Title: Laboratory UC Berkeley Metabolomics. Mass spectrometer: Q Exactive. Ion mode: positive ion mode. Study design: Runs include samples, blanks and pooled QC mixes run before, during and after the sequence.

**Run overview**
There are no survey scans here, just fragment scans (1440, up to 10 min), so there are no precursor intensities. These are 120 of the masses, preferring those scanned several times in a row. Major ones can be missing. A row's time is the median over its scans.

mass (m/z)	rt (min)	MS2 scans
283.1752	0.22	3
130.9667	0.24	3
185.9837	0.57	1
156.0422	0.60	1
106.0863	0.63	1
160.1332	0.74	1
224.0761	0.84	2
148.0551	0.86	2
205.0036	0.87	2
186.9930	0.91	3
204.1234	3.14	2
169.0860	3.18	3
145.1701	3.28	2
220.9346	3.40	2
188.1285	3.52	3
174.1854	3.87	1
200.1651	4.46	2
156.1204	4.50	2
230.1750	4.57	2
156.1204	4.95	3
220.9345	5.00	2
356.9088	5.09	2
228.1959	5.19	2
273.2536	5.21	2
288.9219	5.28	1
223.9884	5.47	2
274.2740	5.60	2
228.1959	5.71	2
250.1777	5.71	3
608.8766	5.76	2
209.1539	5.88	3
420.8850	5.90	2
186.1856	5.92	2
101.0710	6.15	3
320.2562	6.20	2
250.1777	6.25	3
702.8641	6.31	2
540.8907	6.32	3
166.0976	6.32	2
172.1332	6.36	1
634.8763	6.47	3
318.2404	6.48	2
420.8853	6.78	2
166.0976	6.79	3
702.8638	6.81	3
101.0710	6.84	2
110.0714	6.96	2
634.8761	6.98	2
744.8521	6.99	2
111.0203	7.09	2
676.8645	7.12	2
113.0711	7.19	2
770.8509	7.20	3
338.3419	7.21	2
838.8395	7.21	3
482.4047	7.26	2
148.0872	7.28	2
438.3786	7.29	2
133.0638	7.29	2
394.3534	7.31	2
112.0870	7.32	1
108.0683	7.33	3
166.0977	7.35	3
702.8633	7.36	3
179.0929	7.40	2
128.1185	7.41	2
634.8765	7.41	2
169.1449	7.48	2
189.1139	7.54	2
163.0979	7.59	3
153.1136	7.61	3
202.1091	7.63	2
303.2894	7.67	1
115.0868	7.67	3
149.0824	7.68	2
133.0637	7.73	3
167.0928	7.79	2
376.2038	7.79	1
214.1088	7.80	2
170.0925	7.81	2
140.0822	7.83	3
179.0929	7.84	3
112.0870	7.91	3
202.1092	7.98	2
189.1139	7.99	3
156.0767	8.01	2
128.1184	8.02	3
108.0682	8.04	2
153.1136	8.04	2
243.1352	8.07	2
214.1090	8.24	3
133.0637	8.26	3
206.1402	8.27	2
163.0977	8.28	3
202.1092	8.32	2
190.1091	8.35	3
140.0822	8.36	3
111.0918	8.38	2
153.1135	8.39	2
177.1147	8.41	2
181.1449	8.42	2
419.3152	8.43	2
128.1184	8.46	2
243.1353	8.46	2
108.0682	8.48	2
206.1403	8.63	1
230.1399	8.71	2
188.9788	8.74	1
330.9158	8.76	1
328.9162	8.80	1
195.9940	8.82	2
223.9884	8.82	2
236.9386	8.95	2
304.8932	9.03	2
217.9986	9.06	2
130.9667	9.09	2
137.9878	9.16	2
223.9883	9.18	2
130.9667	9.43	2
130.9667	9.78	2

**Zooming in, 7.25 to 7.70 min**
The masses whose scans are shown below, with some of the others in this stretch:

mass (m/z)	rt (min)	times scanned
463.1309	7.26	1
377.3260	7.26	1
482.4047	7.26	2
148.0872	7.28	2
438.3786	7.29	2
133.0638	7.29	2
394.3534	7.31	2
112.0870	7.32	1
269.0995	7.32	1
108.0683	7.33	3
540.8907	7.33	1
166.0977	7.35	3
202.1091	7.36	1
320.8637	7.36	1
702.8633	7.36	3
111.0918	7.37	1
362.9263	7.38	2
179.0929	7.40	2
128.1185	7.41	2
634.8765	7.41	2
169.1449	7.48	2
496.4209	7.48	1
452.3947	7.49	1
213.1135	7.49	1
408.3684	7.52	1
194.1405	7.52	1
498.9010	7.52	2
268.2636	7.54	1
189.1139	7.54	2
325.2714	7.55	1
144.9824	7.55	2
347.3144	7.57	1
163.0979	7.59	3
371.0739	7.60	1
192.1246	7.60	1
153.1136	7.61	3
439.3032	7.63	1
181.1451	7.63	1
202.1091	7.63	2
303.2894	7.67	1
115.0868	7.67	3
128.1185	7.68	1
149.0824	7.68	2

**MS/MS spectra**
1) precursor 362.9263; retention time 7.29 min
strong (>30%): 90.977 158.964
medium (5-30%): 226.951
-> Reads as salt cluster ion.

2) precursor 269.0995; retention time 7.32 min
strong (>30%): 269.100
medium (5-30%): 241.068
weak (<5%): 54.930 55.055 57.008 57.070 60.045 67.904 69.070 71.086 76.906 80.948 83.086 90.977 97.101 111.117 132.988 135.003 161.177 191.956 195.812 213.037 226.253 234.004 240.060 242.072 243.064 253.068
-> Likely 2,4-Diethyl-thioxanthen-9-one, CCc1cc(CC)c2sc3ccccc3c(=O)c2c1 (C17H16OS, [M+H]+).
Peak assignments: 55.055 = C4H7+; 57.070 = C4H9+; 69.070 = C5H9+; 71.086 = C5H11+ loss of C12H6OS; 83.086 = C6H11+ loss of C11H6OS; 213.037 = C13H9OS+ loss of C4H8; 241.068 = C15H13OS+ loss of C2H4; 253.068 = C16H13OS+ loss of CH4; 269.100 = C17H17OS+ precursor
Candidates for C17H16OS [M+H]+, with the chance of each: 2,4-Diethyl-thioxanthen-9-one, CCc1cc(CC)c2sc3ccccc3c(=O)c2c1, p=82%; none of these, p=18%

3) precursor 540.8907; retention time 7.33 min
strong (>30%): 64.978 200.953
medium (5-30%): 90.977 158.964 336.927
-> Reads as inorganic or metal-containing ion.

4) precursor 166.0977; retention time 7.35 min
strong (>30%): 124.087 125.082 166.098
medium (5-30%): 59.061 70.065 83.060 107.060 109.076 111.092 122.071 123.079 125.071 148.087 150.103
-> Ion C8H12N3O+, likely [M+H]+ of C8H11N3O; structure open.
Peak assignments: 59.061 = C2H7N2+ loss of C6H5NO; 70.065 = C4H8N+ loss of C4H4N2O; 83.060 = C4H7N2+ loss of C4H5NO; 107.060 = C6H7N2+ loss of C2H5NO; 109.076 = C6H9N2+ loss of C2H3NO; 111.092 = C6H11N2+ loss of C2HNO; 122.071 = C6H8N3+ loss of C2H4O; 124.087 = C6H10N3+ loss of C2H2O; 125.071 = C6H9N2O+ loss of C2H3N; 148.087 = C8H10N3+ loss of H2O; 166.098 = C8H12N3O+ precursor
Candidates for C8H11N3O [M+H]+, with the chance of each: N-(2,5-dimethylpyrimidin-4-yl)acetamide, CC(=O)Nc1nc(C)ncc1C (in silico), p=9%; CC(=O)Nc1cnc(C)nc1C (in silico), p=4%; CC(=O)Nc1nc(C)cnc1C (in silico), p=4%; none of these, p=83%

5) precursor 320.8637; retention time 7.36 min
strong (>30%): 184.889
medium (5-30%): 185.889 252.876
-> Reads as inorganic or metal-containing ion.

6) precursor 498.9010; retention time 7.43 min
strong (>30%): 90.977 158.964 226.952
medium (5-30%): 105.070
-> Reads as salt cluster ion.

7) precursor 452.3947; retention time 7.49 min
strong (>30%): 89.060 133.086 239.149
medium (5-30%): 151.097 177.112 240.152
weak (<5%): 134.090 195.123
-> Likely CCCCCCCCCCCCCCOCCOCCOCCOCCOCCO or a close isomer (C24H50O6, [M+NH4]+).
Peak assignments: 151.097 = C6H15O4+; 195.123 = C8H19O5+; 239.149 = C10H23O6+

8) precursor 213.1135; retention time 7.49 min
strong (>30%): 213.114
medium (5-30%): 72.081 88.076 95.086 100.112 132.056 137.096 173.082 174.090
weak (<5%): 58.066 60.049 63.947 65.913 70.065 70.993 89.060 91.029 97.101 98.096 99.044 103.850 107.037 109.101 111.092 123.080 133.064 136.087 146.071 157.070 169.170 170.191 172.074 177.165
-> Best ion formula, uncertain: C12H13N4+. A better scan would help confirm this.

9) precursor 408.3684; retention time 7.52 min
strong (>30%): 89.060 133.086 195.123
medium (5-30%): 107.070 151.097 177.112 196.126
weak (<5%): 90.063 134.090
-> [M+NH4]+ of C22H46O5; a weak lead is 2-[2-[2-(2-tetradecoxyethoxy)ethoxy]ethoxy]ethanol, CCCCCCCCCCCCCCOCCOCCOCCOCCO or something close to it.
Peak assignments: 107.070 = C4H11O3+; 151.097 = C6H15O4+; 195.123 = C8H19O5+

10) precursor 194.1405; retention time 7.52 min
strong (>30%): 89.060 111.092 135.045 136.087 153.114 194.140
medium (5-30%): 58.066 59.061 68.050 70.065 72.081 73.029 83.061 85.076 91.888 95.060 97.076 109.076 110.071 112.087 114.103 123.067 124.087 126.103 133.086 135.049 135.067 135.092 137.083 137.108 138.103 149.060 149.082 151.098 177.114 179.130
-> Best ion formula, uncertain: C9H16N5+. A better scan would help confirm this.
Peak assignments: 58.066 = C3H8N+ loss of C6H8N4; 59.061 = C2H7N2+ loss of C7H9N3; 68.050 = C4H6N+ loss of C5H10N4; 70.065 = C4H8N+ loss of C5H8N4; 72.081 = C4H10N+ loss of C5H6N4; 83.061 = C4H7N2+ loss of C5H9N3; 85.076 = C4H9N2+ loss of C5H7N3; 95.060 = C5H7N2+ loss of C4H9N3; 97.076 = C5H9N2+ loss of C4H7N3; 109.076 = C6H9N2+ loss of C3H7N3; 110.071 = C5H8N3+ loss of C4H8N2; 111.092 = C6H11N2+ loss of C3H5N3; 112.087 = C5H10N3+ loss of C4H6N2; 114.103 = C5H12N3+ loss of C4H4N2; 123.067 = C5H7N4+ loss of C4H9N; 124.087 = C6H10N3+ loss of C3H6N2; 126.103 = C6H12N3+ loss of C3H4N2; 135.067 = C6H7N4+ loss of C3H9N; 135.092 = C8H11N2+ loss of CH5N3; 136.087 = C7H10N3+ loss of C2H6N2; 137.083 = C6H9N4+ loss of C3H7N; 137.108 = C8H13N2+ loss of CH3N3; 138.103 = C7H12N3+ loss of C2H4N2; 149.082 = C7H9N4+ loss of C2H7N; 151.098 = C7H11N4+ loss of C2H5N; 153.114 = C7H13N4+ loss of C2H3N; 194.140 = C9H16N5+ precursor

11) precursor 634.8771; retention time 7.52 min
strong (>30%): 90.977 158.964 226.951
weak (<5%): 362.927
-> Reads as salt cluster ion.

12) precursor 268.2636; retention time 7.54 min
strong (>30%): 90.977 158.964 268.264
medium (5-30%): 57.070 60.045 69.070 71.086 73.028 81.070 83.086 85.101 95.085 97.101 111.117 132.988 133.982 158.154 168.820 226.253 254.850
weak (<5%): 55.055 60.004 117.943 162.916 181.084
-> Best ion formula, uncertain: C17H34NO+. A better scan would help confirm this.

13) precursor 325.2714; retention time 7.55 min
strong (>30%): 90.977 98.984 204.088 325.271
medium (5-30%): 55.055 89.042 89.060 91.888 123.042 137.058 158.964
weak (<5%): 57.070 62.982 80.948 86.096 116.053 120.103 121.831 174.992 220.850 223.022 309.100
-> Ion formula C18H38NaO3+; adduct and structure open. This ion alone may not settle the call. Much of the strong signal is not assigned to this ion.

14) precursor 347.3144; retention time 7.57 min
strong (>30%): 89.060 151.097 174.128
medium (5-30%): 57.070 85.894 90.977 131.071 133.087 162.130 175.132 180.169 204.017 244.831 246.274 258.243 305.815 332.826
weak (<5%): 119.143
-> Ion C20H43O4+, likely [M+H]+ of C20H42O4; structure open. A better scan would help confirm this.
Peak assignments: 57.070 = C4H9+; 131.071 = C6H11O3+; 151.097 = C6H15O4+ loss of C14H28
Candidates for C20H42O4 [M+H]+, with the chance of each: 2-[2-(2-tetradecoxyethoxy)ethoxy]ethanol, CCCCCCCCCCCCCCOCCOCCOCCO, p=44%; none of these, p=56%

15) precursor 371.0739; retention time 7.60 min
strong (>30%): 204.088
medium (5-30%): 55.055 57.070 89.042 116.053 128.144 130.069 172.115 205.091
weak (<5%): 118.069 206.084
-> Small ions: 128.144 C8H18N+, 57.070 C4H9+, 55.055 C4H7+. Formula candidates: C15H19N2O5S2+, score 0.20.

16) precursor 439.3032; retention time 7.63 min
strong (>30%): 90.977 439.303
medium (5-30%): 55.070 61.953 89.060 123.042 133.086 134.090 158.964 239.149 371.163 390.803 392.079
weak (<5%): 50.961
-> Best ion formula, uncertain: C23H44NaO6+. This ion alone may not settle the call.

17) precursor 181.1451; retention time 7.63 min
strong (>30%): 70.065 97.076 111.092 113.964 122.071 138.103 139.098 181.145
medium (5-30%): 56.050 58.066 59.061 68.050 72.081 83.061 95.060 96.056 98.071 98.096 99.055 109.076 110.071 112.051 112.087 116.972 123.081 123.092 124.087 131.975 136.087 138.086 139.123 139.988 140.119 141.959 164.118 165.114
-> Best ion formula, uncertain: C9H17N4+. This spectrum alone may not be enough to confirm it.
Peak assignments: 56.050 = C3H6N+ loss of C6H11N3; 58.066 = C3H8N+ loss of C6H9N3; 59.061 = C2H7N2+ loss of C7H10N2; 68.050 = C4H6N+ loss of C5H11N3; 70.065 = C4H8N+ loss of C5H9N3; 72.081 = C4H10N+ loss of C5H7N3; 83.061 = C4H7N2+ loss of C5H10N2; 95.060 = C5H7N2+ loss of C4H10N2; 96.056 = C4H6N3+ loss of C5H11N; 97.076 = C5H9N2+ loss of C4H8N2; 98.071 = C4H8N3+ loss of C5H9N; 98.096 = C6H12N+ loss of C3H5N3; 109.076 = C6H9N2+ loss of C3H8N2; 110.071 = C5H8N3+ loss of C4H9N; 111.092 = C6H11N2+ loss of C3H6N2; 112.087 = C5H10N3+ loss of C4H7N; 122.071 = C6H8N3+ loss of C3H9N; 123.092 = C7H11N2+ loss of C2H6N2; 124.087 = C6H10N3+ loss of C3H7N; 136.087 = C7H10N3+ loss of C2H7N; 138.103 = C7H12N3+ loss of C2H5N; 139.098 = C6H11N4+ loss of C3H6; 139.123 = C8H15N2+ loss of CH2N2; 140.119 = C7H14N3+ loss of C2H3N; 164.118 = C9H14N3+ loss of NH3; 165.114 = C8H13N4+ loss of CH4; 181.145 = C9H17N4+ precursor

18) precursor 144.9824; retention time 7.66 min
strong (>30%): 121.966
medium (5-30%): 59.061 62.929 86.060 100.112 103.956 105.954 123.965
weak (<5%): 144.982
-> Reads as inorganic or metal-containing ion.

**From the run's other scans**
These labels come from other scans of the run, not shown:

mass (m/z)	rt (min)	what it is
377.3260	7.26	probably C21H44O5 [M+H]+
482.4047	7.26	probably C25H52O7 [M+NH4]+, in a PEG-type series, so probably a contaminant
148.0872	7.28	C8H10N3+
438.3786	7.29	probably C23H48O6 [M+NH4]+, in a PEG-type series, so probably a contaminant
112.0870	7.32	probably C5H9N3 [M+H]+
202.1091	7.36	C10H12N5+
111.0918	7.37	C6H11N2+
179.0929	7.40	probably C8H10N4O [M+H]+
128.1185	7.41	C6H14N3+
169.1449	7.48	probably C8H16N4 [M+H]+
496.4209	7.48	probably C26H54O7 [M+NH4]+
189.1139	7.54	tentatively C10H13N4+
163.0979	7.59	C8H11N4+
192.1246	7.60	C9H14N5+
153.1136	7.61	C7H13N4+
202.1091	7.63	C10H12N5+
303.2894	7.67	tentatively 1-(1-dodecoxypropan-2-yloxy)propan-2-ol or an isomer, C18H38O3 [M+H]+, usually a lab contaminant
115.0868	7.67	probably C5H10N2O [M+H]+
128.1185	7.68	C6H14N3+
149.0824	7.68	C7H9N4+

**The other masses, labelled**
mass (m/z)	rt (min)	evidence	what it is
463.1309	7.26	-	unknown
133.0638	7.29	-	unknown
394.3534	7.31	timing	probably [M+NH4]+ of the molecule that gives 377.3260 (C21H44O5)
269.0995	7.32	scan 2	likely 2,4-Diethyl-thioxanthen-9-one, C17H16OS [M+H]+, usually a lab contaminant
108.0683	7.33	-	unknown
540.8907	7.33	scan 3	probably an inorganic or metal-containing ion
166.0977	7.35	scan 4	probably C8H11N3O [M+H]+
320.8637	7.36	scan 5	probably an inorganic or metal-containing ion
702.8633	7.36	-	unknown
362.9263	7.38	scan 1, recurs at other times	probably a salt cluster ion (perhaps background, or a peak's tail)
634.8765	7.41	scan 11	probably a salt cluster ion
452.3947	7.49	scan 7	likely CCCCCCCCCCCCCCOCCOCCOCCOCCOCCO or an isomer, C24H50O6 [M+NH4]+, usually a lab contaminant
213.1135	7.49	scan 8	tentatively C12H13N4+
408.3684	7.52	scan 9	tentatively 2-[2-[2-(2-tetradecoxyethoxy)ethoxy]ethoxy]ethanol or an isomer, C22H46O5 [M+NH4]+, usually a lab contaminant
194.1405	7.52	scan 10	tentatively C9H16N5+
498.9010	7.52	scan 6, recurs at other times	probably a salt cluster ion (perhaps background, or a peak's tail)
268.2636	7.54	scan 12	tentatively C17H34NO+
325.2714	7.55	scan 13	probably C18H38NaO3+ (the spectrum may be mixed)
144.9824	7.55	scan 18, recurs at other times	probably an inorganic or metal-containing ion (perhaps background, or a peak's tail)
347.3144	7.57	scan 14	probably C20H42O4 [M+H]+
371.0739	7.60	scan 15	unknown
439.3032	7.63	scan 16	tentatively C23H44NaO6+
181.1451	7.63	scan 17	tentatively C9H17N4+

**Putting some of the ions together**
- At 7.26 min, 2 masses probably come from one molecule, C21H44O5: 377.3260 [M+H]+ and 394.3534 [M+NH4]+.